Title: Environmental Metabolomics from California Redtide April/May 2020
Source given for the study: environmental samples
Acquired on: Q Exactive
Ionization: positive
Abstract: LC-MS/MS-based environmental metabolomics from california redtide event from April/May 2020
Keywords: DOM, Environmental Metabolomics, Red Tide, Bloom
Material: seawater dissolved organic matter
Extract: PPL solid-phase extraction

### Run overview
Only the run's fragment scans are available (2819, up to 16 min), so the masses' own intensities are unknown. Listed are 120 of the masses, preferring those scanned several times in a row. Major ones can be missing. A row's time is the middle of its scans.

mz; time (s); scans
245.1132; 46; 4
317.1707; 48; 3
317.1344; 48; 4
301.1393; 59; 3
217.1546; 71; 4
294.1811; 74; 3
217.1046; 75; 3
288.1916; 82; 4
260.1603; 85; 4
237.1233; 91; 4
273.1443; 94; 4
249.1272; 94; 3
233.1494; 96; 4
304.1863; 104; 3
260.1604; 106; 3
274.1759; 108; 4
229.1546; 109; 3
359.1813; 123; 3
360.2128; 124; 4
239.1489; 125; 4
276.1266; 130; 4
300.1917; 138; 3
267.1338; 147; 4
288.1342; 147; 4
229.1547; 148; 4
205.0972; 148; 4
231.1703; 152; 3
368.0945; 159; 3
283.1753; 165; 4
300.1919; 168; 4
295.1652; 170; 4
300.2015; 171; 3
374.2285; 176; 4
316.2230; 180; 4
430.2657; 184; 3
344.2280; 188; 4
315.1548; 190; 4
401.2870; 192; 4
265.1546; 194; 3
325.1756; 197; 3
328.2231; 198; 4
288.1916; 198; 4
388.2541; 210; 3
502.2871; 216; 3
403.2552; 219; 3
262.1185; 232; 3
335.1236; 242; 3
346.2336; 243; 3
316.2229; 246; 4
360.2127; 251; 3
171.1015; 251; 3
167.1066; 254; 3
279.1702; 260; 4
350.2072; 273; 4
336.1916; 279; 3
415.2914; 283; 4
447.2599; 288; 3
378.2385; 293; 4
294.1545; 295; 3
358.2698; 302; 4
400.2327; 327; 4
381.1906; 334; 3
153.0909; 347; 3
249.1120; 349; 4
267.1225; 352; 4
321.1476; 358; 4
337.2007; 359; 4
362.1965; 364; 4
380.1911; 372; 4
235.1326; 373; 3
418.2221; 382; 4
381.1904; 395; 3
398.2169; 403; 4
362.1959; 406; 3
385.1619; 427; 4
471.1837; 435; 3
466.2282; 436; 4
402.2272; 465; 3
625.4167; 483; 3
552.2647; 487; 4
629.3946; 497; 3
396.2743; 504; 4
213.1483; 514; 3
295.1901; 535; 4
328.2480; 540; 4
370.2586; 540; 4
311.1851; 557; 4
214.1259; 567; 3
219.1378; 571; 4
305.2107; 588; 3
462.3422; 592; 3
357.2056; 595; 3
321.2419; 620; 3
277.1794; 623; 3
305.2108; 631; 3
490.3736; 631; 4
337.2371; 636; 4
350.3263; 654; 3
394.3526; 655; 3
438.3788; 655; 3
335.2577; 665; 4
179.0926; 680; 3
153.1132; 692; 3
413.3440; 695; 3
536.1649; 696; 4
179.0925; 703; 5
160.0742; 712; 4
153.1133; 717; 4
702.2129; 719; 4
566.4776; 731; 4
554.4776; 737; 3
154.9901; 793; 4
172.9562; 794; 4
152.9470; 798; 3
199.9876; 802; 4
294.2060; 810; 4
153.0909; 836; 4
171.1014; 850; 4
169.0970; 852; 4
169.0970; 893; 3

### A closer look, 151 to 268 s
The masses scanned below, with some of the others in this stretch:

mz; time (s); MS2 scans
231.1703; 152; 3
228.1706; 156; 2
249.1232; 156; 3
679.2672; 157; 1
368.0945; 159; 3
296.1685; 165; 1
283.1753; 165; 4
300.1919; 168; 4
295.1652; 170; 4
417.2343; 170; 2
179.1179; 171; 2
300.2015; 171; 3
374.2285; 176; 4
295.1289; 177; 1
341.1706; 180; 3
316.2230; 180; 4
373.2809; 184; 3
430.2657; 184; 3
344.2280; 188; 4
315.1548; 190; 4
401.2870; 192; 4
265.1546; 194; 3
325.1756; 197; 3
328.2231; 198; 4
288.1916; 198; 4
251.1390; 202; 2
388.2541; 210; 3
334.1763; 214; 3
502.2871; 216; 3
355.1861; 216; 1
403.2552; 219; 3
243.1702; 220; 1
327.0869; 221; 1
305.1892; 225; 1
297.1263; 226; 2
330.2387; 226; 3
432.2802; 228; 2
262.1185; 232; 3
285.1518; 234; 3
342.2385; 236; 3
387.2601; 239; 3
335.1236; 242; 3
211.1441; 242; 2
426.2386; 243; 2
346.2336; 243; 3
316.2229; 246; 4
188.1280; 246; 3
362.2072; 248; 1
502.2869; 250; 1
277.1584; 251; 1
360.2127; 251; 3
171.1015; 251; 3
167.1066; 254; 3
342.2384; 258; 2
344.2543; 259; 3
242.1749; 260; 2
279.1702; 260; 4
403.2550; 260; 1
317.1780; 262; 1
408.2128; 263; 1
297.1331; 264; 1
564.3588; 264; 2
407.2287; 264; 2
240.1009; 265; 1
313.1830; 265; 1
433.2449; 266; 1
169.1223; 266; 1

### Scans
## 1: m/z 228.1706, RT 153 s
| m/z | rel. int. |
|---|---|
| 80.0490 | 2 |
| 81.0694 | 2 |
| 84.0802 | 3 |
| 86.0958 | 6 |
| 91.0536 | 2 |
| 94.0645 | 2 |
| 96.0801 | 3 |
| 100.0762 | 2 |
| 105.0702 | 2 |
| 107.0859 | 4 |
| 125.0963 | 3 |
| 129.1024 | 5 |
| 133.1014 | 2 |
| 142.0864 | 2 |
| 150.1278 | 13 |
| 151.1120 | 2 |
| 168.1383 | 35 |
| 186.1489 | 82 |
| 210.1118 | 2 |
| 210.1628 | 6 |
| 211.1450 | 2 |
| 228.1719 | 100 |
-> Ion formula probably C11H22N3O2+. Confidence 0.80.
Assigned peaks:
  228.1719 = C11H22N3O2+ precursor
  186.1489 = C10H20NO2+ (loss of CH2N2)
  168.1383 = C10H18NO+ (loss of CH4N2O)
  150.1278 = C10H16N+ (loss of CH6N2O2)
  129.1024 = C6H13N2O+ (loss of C5H9NO)
  107.0859 = C8H11+
  86.0958 = C5H12N+

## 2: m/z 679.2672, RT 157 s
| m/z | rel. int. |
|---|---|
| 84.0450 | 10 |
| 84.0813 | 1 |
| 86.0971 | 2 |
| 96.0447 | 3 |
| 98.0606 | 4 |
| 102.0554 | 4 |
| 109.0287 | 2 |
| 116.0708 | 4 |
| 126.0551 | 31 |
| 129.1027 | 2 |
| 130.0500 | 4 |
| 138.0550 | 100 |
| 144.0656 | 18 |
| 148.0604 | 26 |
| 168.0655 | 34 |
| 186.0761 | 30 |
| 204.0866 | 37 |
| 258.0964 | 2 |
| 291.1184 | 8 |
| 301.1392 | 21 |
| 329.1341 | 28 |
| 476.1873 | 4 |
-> Neutral formula C27H42N4O16 ([M+H]+); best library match (NAG)(anNAM)-Ae, SMILES CC(OC1C(NC(C)=O)C2OCC(O2)C1OC1OC(CO)C(O)C(O)C1NC(C)=O)C(=O)NC(C)C(=O)NC(CCC(=O)O)C(=O)O. (Organic acids and derivatives > Carboxylic acids and derivatives).
Assigned peaks:
  329.1341 = C14H21N2O7+
  301.1392 = C13H21N2O6+
  291.1184 = C11H19N2O7+
  204.0866 = C8H14NO5+ HexNAc oxonium
  186.0761 = C8H12NO4+
  168.0655 = C8H10NO3+
  148.0604 = C5H10NO4+
  144.0656 = C6H10NO3+
  138.0550 = C7H8NO2+
  130.0500 = C5H8NO3+
  126.0551 = C6H8NO2+
  116.0708 = C5H10NO2+
  102.0554 = C4H8NO2+
  98.0606 = C5H8NO+
  96.0447 = C5H6NO+
  84.0450 = C4H6NO+

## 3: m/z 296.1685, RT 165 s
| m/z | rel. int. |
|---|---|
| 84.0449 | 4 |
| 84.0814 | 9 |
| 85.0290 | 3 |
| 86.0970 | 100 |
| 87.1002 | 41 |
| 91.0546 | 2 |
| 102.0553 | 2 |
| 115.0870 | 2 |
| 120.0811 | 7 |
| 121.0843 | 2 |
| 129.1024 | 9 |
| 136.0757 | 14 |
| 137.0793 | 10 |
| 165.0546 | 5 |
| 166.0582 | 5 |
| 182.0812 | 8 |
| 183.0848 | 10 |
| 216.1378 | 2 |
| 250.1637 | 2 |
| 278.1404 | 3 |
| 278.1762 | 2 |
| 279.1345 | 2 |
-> [M+H]+ of C15H22N2O4; a weak lead is H-Leu-Tyr-OH, CC(C)CC(N)C(=O)NC(Cc1ccc(O)cc1)C(=O)O or something close to it. Confidence 0.53. Class: Carboxylic acids and derivatives. What was isolated is the M+1 isotope of that ion.

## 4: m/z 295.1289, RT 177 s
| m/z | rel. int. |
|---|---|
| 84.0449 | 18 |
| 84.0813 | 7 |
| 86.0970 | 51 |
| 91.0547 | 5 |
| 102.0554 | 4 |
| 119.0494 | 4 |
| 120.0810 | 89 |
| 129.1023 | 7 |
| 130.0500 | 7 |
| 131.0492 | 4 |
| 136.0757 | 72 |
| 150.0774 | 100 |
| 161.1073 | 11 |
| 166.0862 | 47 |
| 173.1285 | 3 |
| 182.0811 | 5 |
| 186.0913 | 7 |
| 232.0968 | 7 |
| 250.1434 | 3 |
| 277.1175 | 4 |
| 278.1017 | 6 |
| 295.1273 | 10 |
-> Likely Glutamylphenylalanine, NC(CCC(=O)NC(Cc1ccccc1)C(=O)O)C(=O)O (C14H18N2O5, [M+H]+). Confidence 0.76. Class: Carboxylic acids and derivatives.
Candidates for C14H18N2O5 [M+H]+, with the chance of each:
  Glutamylphenylalanine, NC(CCC(=O)NC(Cc1ccccc1)C(=O)O)C(=O)O 0.76
  other 0.24
Assigned peaks:
  295.1273 = C14H19N2O5+ precursor
  278.1017 = C14H16NO5+ (loss of NH3)
  277.1175 = C14H17N2O4+ (loss of H2O)
  232.0968 = C13H14NO3+ (loss of CH5NO2)
  186.0913 = C12H12NO+
  182.0811 = C9H12NO3+
  166.0862 = C9H12NO2+
  161.1073 = C10H13N2+
  136.0757 = C8H10NO+
  130.0500 = C5H8NO3+
  129.1023 = C6H13N2O+
  120.0810 = C8H10N+ phenylalanine immonium
  119.0494 = C8H7O+
  91.0547 = C7H7+ benzyl/tropylium
  86.0970 = C5H12N+
  84.0813 = C5H10N+
  84.0449 = C4H6NO+

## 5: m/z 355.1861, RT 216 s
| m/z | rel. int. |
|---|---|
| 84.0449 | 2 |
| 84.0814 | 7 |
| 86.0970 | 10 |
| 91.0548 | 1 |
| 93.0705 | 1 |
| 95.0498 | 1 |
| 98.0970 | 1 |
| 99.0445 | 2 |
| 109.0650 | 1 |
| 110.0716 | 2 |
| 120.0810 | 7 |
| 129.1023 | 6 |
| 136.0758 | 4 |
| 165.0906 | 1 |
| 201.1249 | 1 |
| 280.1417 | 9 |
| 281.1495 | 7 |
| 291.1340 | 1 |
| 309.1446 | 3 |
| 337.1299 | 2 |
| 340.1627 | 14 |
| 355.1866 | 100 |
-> Neutral losses: C2H6O to 309.1446. Candidate ion formulas, none certain: C17H27N2O6+ 0.64. If right, neutral C17H26N2O6, [M+H]+. If C17H27N2O6+: assigned product ions: 309.1446 C15H21N2O5+, 291.1340 C15H19N2O4+, 281.1495 C14H21N2O4+, 165.0906 C10H13O2+, 136.0758 C8H10NO+, 129.1023 C6H13N2O+, 120.0810 C8H10N+, 109.0650 C7H9O+, 99.0445 C5H7O2+, 98.0970 C6H12N+, 95.0498 C6H7O+, 93.0705 C7H9+, 91.0548 C7H7+, 86.0970 C5H12N+, 84.0814 C5H10N+, 84.0449 C4H6NO+.

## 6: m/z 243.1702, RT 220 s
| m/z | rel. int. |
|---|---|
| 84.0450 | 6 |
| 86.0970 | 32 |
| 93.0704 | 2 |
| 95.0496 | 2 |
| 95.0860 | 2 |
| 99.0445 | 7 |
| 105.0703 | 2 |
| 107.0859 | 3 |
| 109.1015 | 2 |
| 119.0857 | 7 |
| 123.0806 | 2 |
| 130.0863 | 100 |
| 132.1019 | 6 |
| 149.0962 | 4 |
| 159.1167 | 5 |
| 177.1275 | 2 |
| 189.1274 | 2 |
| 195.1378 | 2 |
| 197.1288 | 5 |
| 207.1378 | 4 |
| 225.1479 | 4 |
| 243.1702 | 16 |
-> Ion C12H23N2O3+, likely [M+H]+ of C12H22N2O3; structure open. Confidence 0.89. Class: Carboxylic acids and derivatives.
Assigned peaks:
  243.1702 = C12H23N2O3+ precursor
  197.1288 = C10H17N2O2+ (loss of C2H6O)
  132.1019 = C6H14NO2+
  130.0863 = C6H12NO2+
  119.0857 = C9H11+
  99.0445 = C5H7O2+
  86.0970 = C5H12N+
  84.0450 = C4H6NO+

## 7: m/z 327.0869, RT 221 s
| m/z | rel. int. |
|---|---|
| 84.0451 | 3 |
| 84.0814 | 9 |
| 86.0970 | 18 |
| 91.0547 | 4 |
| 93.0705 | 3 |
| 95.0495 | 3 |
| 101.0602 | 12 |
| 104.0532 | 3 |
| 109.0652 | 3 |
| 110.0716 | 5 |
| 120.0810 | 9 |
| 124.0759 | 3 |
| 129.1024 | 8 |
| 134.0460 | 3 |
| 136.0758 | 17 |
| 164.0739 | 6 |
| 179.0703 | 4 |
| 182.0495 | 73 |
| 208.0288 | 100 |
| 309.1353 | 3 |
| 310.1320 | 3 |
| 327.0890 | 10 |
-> [M+H]+ of C11H14N6O4S; best candidate, uncertain: CSc1nc(NC(=O)NC(C(=O)O)C(C)O)c2[nH]cnc2n1. Confidence 0.52.
Candidates for C11H14N6O4S [M+H]+, with the chance of each:
  CSc1nc(NC(=O)NC(C(=O)O)C(C)O)c2[nH]cnc2n1 0.52
  other 0.48
Assigned peaks:
  327.0890 = C11H15N6O4S+ precursor
  208.0288 = C7H6N5OS+
  182.0495 = C6H8N5S+
  136.0758 = C8H10NO+
  120.0810 = C8H10N+
  110.0716 = C5H8N3+
  101.0602 = C5H9O2+
  86.0970 = C5H12N+
  84.0814 = C5H10N+

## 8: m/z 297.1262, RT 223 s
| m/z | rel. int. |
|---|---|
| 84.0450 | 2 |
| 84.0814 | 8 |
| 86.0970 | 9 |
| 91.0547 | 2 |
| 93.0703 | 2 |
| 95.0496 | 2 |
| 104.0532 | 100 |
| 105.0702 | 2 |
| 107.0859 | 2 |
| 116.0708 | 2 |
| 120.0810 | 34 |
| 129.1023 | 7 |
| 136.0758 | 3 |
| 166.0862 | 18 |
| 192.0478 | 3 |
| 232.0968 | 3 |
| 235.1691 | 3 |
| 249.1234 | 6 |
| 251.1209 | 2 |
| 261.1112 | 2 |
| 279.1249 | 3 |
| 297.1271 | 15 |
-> [M+H]+ of C14H20N2O3S; a weak lead is H-Met-Phe-OH, CSCCC(N)C(=O)NC(Cc1ccccc1)C(=O)O or something close to it. Confidence 0.69. Class: Carboxylic acids and derivatives.
Assigned peaks:
  297.1271 = C14H21N2O3S+ precursor
  249.1234 = C13H17N2O3+ (loss of CH4S)
  166.0862 = C9H12NO2+
  129.1023 = C6H13N2O+
  120.0810 = C8H10N+
  104.0532 = C4H10NS+
  86.0970 = C5H12N+
  84.0814 = C5H10N+

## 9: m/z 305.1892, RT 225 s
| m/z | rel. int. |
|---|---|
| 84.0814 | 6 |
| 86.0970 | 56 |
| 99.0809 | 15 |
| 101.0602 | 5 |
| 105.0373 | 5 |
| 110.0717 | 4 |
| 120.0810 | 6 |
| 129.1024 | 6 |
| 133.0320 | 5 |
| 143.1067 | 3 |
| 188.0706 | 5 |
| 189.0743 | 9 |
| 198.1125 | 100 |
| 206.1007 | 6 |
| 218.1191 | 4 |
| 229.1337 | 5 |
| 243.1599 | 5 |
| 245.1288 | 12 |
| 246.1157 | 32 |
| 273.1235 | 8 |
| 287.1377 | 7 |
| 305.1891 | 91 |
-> Neutral losses: C3H9N to 246.1157. Low-mass fragments fit 129.1024 C6H13N2O+, 99.0809 C6H11O+, 86.0970 C5H12N+, 84.0814 C5H10N+. Candidate ion formulas, none certain: C14H29N2O3S+ 0.36.

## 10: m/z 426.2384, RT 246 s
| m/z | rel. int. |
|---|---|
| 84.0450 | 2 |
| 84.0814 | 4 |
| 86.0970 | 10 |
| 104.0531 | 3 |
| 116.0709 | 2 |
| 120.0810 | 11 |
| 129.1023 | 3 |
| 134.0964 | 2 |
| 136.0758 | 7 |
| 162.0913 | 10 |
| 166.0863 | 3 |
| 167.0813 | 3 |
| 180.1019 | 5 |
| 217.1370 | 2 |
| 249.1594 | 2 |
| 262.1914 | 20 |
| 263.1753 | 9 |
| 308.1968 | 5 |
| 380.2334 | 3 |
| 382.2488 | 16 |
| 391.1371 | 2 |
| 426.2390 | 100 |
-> Ion formula probably C24H32N3O4+. This spectrum alone may not be enough to confirm it. Confidence 0.67.
Candidates for C24H31N3O4 [M+H]+, with the chance of each:
  Phe-Leu-Phe, CC(C)CC(NC(=O)C(N)Cc1ccccc1)C(=O)NC(Cc1ccccc1)C(=O)O 0.15
  Leu-Phe-Phe, CC(C)CC(N)C(=O)NC(Cc1ccccc1)C(=O)NC(Cc1ccccc1)C(=O)O 0.09
  Phe-Phe-Leu, CC(C)CC(NC(=O)C(Cc1ccccc1)NC(=O)C(N)Cc1ccccc1)C(=O)O 0.03
  other 0.73
Assigned peaks:
  426.2390 = C24H32N3O4+ precursor
  382.2488 = C23H32N3O2+ (loss of CO2)
  380.2334 = C23H30N3O2+ (loss of CH2O2)
  308.1968 = C16H26N3O3+
  263.1753 = C15H23N2O2+
  262.1914 = C15H24N3O+
  249.1594 = C14H21N2O2+
  180.1019 = C10H14NO2+
  167.0813 = C8H11N2O2+
  166.0863 = C9H12NO2+
  162.0913 = C10H12NO+
  136.0758 = C8H10NO+
  134.0964 = C9H12N+
  129.1023 = C6H13N2O+
  120.0810 = C8H10N+
  116.0709 = C5H10NO2+
  86.0970 = C5H12N+
  84.0814 = C5H10N+
  84.0450 = C4H6NO+

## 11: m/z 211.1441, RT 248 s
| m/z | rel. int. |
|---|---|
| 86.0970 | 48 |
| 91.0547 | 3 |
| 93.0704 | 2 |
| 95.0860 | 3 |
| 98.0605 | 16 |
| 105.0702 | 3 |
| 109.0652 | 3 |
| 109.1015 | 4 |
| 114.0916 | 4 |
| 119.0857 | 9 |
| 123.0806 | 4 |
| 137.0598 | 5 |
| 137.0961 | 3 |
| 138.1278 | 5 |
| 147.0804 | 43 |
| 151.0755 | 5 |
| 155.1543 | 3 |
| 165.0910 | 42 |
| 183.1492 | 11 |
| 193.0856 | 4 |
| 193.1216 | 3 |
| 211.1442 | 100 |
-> Composition C11H19N2O2+; not identified further. May be an in-source fragment. Confidence 1.00.
Assigned peaks:
  211.1442 = C11H19N2O2+ precursor
  183.1492 = C10H19N2O+ (loss of CO)
  165.0910 = C10H13O2+ (loss of CH6N2)
  155.1543 = C9H19N2+ (loss of C2O2)
  151.0755 = C9H11O2+ (loss of C2H8N2)
  147.0804 = C10H11O+
  138.1278 = C9H16N+ (loss of C2H3NO2)
  137.0961 = C9H13O+ (loss of C2H6N2O)
  137.0598 = C8H9O2+ (loss of C3H10N2)
  123.0806 = C8H11O+ (loss of C3H8N2O)
  119.0857 = C9H11+ (loss of C2H8N2O2)
  114.0916 = C6H12NO+ (loss of C5H7NO)
  109.1015 = C8H13+
  109.0652 = C7H9O+
  105.0702 = C8H9+
  98.0605 = C5H8NO+
  95.0860 = C7H11+
  93.0704 = C7H9+
  91.0547 = C7H7+
  86.0970 = C5H12N+

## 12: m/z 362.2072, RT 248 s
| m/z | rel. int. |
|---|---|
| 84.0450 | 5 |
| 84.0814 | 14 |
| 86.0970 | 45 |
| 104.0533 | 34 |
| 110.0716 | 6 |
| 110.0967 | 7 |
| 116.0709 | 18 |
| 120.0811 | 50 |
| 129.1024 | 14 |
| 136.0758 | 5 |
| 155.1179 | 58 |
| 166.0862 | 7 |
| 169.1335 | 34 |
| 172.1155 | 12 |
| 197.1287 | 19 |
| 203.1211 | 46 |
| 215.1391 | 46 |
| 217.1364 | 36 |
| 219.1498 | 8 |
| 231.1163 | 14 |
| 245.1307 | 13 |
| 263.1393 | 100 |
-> Ion C19H28N3O4+, likely [M+H]+ of C19H27N3O4; structure open. Confidence 0.96.
Candidates for C19H27N3O4 [M+H]+, with the chance of each:
  Val-Pro-Phe, CC(C)C(N)C(=O)N1CCCC1C(=O)NC(Cc1ccccc1)C(=O)O 0.49
  Val-Phe-Pro, CC(C)C(N)C(=O)NC(Cc1ccccc1)C(=O)N1CCCC1C(=O)O 0.04
  Phe-Pro-Val, CC(C)C(NC(=O)C1CCCN1C(=O)C(N)Cc1ccccc1)C(=O)O 0.04
  other 0.43
Assigned peaks:
  263.1393 = C14H19N2O3+ (loss of C5H9NO)
  231.1163 = C18H15+
  219.1498 = C13H19N2O+
  215.1391 = C10H19N2O3+
  197.1287 = C10H17N2O2+
  169.1335 = C9H17N2O+
  166.0862 = C9H12NO2+
  155.1179 = C8H15N2O+
  136.0758 = C8H10NO+
  129.1024 = C6H13N2O+
  120.0811 = C8H10N+
  116.0709 = C5H10NO2+
  110.0967 = C7H12N+
  110.0716 = C5H8N3+
  86.0970 = C5H12N+
  84.0814 = C5H10N+
  84.0450 = C4H6NO+

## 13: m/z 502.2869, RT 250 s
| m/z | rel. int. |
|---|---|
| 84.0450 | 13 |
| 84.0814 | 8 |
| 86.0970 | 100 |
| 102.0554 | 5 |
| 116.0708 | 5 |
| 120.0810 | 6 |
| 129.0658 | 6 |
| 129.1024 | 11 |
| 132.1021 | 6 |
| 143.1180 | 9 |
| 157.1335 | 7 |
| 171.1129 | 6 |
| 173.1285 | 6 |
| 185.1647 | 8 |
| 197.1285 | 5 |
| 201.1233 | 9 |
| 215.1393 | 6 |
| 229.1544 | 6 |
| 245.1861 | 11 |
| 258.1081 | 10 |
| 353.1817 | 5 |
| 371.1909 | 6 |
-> Ion C22H40N5O8+, likely [M+H]+ of C22H39N5O8; structure open. Confidence 0.93.
Assigned peaks:
  353.1817 = C16H25N4O5+
  258.1081 = C10H16N3O5+
  245.1861 = C12H25N2O3+
  229.1544 = C11H21N2O3+
  215.1393 = C10H19N2O3+
  201.1233 = C9H17N2O3+
  197.1285 = C10H17N2O2+
  185.1647 = C10H21N2O+
  173.1285 = C8H17N2O2+
  171.1129 = C8H15N2O2+
  157.1335 = C8H17N2O+
  143.1180 = C7H15N2O+
  132.1021 = C6H14NO2+
  129.1024 = C6H13N2O+
  129.0658 = C5H9N2O2+
  120.0810 = C8H10N+
  116.0708 = C5H10NO2+
  102.0554 = C4H8NO2+
  86.0970 = C5H12N+
  84.0814 = C5H10N+
  84.0450 = C4H6NO+

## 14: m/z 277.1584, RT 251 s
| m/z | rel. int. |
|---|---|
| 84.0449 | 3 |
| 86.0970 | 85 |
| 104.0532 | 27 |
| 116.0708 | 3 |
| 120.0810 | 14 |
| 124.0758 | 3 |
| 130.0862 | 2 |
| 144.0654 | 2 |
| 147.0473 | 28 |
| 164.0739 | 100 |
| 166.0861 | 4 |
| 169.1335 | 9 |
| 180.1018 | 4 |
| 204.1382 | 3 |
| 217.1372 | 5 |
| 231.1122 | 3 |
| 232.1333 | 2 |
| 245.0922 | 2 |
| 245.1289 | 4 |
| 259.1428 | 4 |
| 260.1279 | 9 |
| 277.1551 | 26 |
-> Ion C12H25N2O3S+, likely [M+H]+ of C12H24N2O3S; structure open. Confidence 0.98. Class: Carboxylic acids and derivatives.
Candidates for C12H24N2O3S [M+H]+, with the chance of each:
  COC(=O)C(CCSC)NC(=O)C(N)CC(C)C (in silico) 0.12
  other 0.88
Assigned peaks:
  277.1551 = C12H25N2O3S+ precursor
  217.1372 = C10H21N2OS+ (loss of C2H4O2)
  169.1335 = C9H17N2O+
  164.0739 = C6H14NO2S+
  147.0473 = C6H11O2S+
  120.0810 = C8H10N+
  104.0532 = C4H10NS+
  86.0970 = C5H12N+

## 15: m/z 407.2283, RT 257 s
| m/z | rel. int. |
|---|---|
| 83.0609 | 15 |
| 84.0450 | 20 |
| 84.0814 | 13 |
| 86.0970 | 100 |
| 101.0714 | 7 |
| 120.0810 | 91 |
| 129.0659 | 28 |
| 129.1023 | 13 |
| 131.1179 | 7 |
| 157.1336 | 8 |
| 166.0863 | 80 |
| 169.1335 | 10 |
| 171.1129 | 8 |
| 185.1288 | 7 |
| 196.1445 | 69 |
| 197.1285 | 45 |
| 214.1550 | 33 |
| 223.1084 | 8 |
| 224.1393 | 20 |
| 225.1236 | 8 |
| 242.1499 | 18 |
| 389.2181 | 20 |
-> Ion C20H31N4O5+, likely [M+H]+ of C20H30N4O5; structure open. Confidence 0.99. Class: Polypeptides.
Candidates for C20H30N4O5 [M+H]+, with the chance of each:
  Gln-Leu-Phe, CC(C)CC(NC(=O)C(N)CCC(N)=O)C(=O)NC(Cc1ccccc1)C(=O)O 0.43
  Gln-Ile-Phe, CCC(C)C(NC(=O)C(N)CCC(N)=O)C(=O)NC(Cc1ccccc1)C(=O)O 0.12
  other 0.45
Assigned peaks:
  389.2181 = C20H29N4O4+ (loss of H2O)
  242.1499 = C11H20N3O3+
  225.1236 = C11H17N2O3+
  224.1393 = C11H18N3O2+
  223.1084 = C11H15N2O3+
  214.1550 = C10H20N3O2+
  197.1285 = C10H17N2O2+
  196.1445 = C10H18N3O+
  185.1288 = C9H17N2O2+
  171.1129 = C8H15N2O2+
  169.1335 = C9H17N2O+
  166.0863 = C9H12NO2+
  157.1336 = C8H17N2O+
  131.1179 = C6H15N2O+
  129.1023 = C6H13N2O+
  129.0659 = C5H9N2O2+
  120.0810 = C8H10N+
  101.0714 = C4H9N2O+
  86.0970 = C5H12N+
  84.0814 = C5H10N+
  84.0450 = C4H6NO+
  83.0609 = C4H7N2+

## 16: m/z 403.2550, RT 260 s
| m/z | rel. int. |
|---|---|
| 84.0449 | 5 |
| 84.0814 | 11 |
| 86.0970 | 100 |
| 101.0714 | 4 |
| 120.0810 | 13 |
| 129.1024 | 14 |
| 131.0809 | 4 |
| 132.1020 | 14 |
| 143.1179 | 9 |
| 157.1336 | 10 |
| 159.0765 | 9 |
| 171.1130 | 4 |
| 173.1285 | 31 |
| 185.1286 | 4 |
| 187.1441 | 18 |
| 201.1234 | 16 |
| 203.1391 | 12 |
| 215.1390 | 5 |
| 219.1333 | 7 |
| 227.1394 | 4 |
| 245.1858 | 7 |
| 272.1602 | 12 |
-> Ion formula probably C18H35N4O6+. Confidence 0.60.
Assigned peaks:
  272.1602 = C12H22N3O4+
  245.1858 = C12H25N2O3+
  219.1333 = C9H19N2O4+
  215.1390 = C10H19N2O3+
  203.1391 = C9H19N2O3+
  201.1234 = C9H17N2O3+
  187.1441 = C9H19N2O2+
  173.1285 = C8H17N2O2+
  159.0765 = C6H11N2O3+
  157.1336 = C8H17N2O+
  143.1179 = C7H15N2O+
  132.1020 = C6H14NO2+
  129.1024 = C6H13N2O+
  120.0810 = C8H10N+
  101.0714 = C4H9N2O+
  86.0970 = C5H12N+
  84.0814 = C5H10N+
  84.0449 = C4H6NO+

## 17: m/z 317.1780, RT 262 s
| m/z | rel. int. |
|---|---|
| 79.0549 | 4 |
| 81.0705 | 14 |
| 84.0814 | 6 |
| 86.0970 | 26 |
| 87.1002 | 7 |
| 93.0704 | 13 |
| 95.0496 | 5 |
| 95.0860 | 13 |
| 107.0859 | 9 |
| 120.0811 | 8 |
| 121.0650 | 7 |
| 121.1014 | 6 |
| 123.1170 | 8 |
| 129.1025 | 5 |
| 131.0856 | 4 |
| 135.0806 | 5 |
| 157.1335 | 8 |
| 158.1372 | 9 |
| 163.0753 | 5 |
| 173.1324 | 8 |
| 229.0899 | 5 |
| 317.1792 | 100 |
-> Low-mass fragments fit 173.1324 C13H17+, 157.1335 C8H17N2O+, 129.1025 C6H13N2O+, 123.1170 C9H15+, 120.0811 C8H10N+, 107.0859 C8H11+, 95.0860 C7H11+, 95.0496 C6H7O+, 93.0704 C7H9+, 86.0970 C5H12N+, 84.0814 C5H10N+.

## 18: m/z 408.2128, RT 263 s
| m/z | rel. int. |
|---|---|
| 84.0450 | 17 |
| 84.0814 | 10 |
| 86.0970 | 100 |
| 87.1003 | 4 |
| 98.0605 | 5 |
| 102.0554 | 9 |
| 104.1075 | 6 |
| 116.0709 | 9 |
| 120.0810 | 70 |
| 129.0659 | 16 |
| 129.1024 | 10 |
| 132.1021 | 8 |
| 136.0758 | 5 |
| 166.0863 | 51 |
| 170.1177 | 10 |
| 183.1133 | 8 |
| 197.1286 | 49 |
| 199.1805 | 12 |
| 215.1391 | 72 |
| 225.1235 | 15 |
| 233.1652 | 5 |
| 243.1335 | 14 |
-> [M+H]+ of C20H29N3O6; a weak lead is Glu-Ile-Phe, CCC(C)C(NC(=O)C(N)CCC(=O)O)C(=O)NC(Cc1ccccc1)C(=O)O or something close to it. Confidence 0.53. Class: Polypeptides.
Assigned peaks:
  243.1335 = C11H19N2O4+
  233.1652 = C14H21N2O+
  225.1235 = C11H17N2O3+
  215.1391 = C10H19N2O3+
  199.1805 = C11H23N2O+
  197.1286 = C10H17N2O2+
  183.1133 = C9H15N2O2+
  170.1177 = C9H16NO2+
  166.0863 = C9H12NO2+
  136.0758 = C8H10NO+
  132.1021 = C6H14NO2+
  129.1024 = C6H13N2O+
  129.0659 = C5H9N2O2+
  120.0810 = C8H10N+
  116.0709 = C5H10NO2+
  104.1075 = C5H14NO+
  102.0554 = C4H8NO2+
  98.0605 = C5H8NO+
  86.0970 = C5H12N+
  84.0814 = C5H10N+
  84.0450 = C4H6NO+

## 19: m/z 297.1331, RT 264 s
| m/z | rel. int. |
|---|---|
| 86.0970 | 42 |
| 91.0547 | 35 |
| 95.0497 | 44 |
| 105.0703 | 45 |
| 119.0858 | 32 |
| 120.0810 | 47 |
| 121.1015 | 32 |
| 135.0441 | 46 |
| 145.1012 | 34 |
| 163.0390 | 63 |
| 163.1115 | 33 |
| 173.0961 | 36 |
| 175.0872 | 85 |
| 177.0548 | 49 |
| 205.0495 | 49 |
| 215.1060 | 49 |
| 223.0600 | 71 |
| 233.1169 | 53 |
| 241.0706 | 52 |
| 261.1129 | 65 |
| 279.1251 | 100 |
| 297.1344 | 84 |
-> Neutral losses: 2 H2O to 261.1129, C4H8 to 241.0706, CH2O2 + H2O to 233.1169. Low-mass fragments fit 163.1115 C11H15O+, 120.0810 C8H10N+, 119.0858 C9H11+, 105.0703 C8H9+, 95.0497 C6H7O+, 91.0547 C7H7+, 86.0970 C5H12N+.

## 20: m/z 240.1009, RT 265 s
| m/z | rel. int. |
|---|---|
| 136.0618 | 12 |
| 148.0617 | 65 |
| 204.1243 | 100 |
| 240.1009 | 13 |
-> Ion formula probably C10H15ClN5+. Confidence 0.69.
Assigned peaks:
  240.1009 = C10H15ClN5+ precursor
  204.1243 = C10H14N5+ (loss of HCl)
  148.0617 = C6H6N5+ (loss of C4H9Cl)
  136.0618 = C5H6N5+

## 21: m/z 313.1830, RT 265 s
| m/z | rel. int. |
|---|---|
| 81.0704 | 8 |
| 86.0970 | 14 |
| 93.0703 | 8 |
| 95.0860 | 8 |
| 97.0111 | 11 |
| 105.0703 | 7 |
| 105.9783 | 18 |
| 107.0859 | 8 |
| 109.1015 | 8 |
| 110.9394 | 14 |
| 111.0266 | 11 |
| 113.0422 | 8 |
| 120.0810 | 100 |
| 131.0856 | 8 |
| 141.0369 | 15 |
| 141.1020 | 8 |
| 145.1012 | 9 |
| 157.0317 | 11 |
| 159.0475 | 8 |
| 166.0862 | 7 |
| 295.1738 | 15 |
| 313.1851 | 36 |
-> Neutral losses: H2O to 295.1738. Low-mass fragments fit 141.1020 C7H13N2O+, 109.1015 C8H13+, 107.0859 C8H11+, 105.0703 C8H9+, 95.0860 C7H11+, 93.0703 C7H9+, 86.0970 C5H12N+, 81.0704 C6H9+.

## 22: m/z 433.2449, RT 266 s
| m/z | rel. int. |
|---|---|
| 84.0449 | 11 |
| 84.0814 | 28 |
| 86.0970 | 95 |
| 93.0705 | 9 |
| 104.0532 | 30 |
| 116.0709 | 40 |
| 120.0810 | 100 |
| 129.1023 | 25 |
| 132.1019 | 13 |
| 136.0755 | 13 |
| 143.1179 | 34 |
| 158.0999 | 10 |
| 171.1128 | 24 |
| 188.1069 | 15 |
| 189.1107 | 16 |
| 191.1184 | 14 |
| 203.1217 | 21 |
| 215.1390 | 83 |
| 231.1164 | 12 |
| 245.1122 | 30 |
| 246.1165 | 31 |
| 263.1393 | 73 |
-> Ion formula probably C22H33N4O5+. This spectrum alone may not be enough to confirm it. Confidence 0.57.
Assigned peaks:
  263.1393 = C14H19N2O3+
  231.1164 = C18H15+
  215.1390 = C10H19N2O3+
  191.1184 = C11H15N2O+
  188.1069 = C12H14NO+
  171.1128 = C8H15N2O2+
  143.1179 = C7H15N2O+
  136.0755 = C8H10NO+
  132.1019 = C6H14NO2+
  129.1023 = C6H13N2O+
  120.0810 = C8H10N+
  116.0709 = C5H10NO2+
  93.0705 = C7H9+
  86.0970 = C5H12N+
  84.0814 = C5H10N+
  84.0449 = C4H6NO+

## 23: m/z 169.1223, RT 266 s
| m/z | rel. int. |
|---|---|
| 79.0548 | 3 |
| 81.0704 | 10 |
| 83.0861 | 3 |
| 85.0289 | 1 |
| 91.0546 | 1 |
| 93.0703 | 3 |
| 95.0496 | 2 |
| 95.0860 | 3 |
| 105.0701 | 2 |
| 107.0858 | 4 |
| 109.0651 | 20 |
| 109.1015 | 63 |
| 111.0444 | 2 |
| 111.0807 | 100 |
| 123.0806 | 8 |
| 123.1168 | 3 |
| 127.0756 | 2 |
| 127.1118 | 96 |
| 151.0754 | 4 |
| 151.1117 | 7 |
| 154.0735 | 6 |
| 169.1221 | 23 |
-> Composition C10H17O2+; not identified further. Confidence 1.00.
Assigned peaks:
  169.1221 = C10H17O2+ precursor
  151.1117 = C10H15O+ (loss of H2O)
  127.1118 = C8H15O+ (loss of C2H2O)
  123.0806 = C8H11O+ (loss of C2H6O)
  111.0807 = C7H11O+ (loss of C3H6O)
  109.1015 = C8H13+ (loss of C2H4O2)
  109.0651 = C7H9O+ (loss of C3H8O)
  81.0704 = C6H9+ (loss of C4H8O2)

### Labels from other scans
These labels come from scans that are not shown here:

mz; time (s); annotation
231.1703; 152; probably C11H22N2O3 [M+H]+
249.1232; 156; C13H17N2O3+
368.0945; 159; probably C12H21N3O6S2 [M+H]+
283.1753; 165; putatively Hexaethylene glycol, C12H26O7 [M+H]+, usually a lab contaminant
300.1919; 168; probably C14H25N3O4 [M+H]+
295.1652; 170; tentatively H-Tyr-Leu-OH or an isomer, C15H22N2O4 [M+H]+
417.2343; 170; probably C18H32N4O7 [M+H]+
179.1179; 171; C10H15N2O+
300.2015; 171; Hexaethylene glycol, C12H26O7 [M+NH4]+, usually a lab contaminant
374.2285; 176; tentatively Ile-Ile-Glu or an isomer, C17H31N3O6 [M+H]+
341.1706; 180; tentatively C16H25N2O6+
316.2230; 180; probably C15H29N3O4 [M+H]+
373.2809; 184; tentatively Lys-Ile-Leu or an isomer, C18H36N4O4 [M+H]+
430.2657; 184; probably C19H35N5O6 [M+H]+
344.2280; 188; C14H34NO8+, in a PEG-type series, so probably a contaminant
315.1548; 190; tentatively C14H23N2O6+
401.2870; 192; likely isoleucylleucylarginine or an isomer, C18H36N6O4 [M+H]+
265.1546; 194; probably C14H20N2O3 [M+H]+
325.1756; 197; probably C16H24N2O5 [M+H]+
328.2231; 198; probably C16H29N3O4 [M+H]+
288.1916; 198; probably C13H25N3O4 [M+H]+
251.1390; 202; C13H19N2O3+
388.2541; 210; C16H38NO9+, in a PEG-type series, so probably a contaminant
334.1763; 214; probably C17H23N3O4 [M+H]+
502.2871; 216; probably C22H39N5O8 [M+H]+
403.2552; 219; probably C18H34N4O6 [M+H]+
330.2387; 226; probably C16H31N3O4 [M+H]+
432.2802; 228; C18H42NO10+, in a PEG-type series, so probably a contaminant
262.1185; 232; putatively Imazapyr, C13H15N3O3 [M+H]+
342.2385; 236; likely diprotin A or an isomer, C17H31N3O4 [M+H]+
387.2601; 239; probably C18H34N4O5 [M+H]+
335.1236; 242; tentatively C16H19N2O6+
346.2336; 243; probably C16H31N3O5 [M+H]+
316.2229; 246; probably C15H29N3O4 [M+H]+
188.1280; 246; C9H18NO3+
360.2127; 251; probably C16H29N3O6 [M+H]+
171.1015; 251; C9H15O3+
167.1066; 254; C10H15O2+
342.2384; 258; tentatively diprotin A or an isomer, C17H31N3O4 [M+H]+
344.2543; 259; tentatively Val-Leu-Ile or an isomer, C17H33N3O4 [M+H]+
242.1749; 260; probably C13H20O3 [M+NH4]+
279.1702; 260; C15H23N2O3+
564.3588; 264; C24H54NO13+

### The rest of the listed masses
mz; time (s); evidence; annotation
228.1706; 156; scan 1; tentatively C11H22N3O2+
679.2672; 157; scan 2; putatively (NAG)(anNAM)-Ae, C27H42N4O16 [M+H]+
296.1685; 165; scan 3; perhaps an isotope peak of C15H23N2O4+
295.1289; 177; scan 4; likely Glutamylphenylalanine, C14H18N2O5 [M+H]+
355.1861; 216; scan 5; unknown
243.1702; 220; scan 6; probably C12H22N2O3 [M+H]+
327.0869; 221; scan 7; tentatively CSc1nc(NC(=O)NC(C(=O)O)C(C)O)c2[nH]cnc2n1, C11H14N6O4S [M+H]+
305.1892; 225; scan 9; unknown
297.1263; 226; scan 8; tentatively H-Met-Phe-OH or an isomer, C14H20N2O3S [M+H]+
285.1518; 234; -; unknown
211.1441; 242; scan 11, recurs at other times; C11H19N2O2+ (perhaps background, or a peak's tail)
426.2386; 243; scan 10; tentatively C24H32N3O4+
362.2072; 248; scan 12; probably C19H27N3O4 [M+H]+
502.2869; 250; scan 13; probably C22H39N5O8 [M+H]+
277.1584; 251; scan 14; probably C12H24N2O3S [M+H]+
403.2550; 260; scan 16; tentatively C18H35N4O6+
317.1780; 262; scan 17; unknown
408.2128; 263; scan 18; tentatively Glu-Ile-Phe or an isomer, C20H29N3O6 [M+H]+
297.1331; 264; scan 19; unknown
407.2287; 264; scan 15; probably C20H30N4O5 [M+H]+
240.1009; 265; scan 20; tentatively C10H15ClN5+
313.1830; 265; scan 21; unknown
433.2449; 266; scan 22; tentatively C22H33N4O5+
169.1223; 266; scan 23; C10H17O2+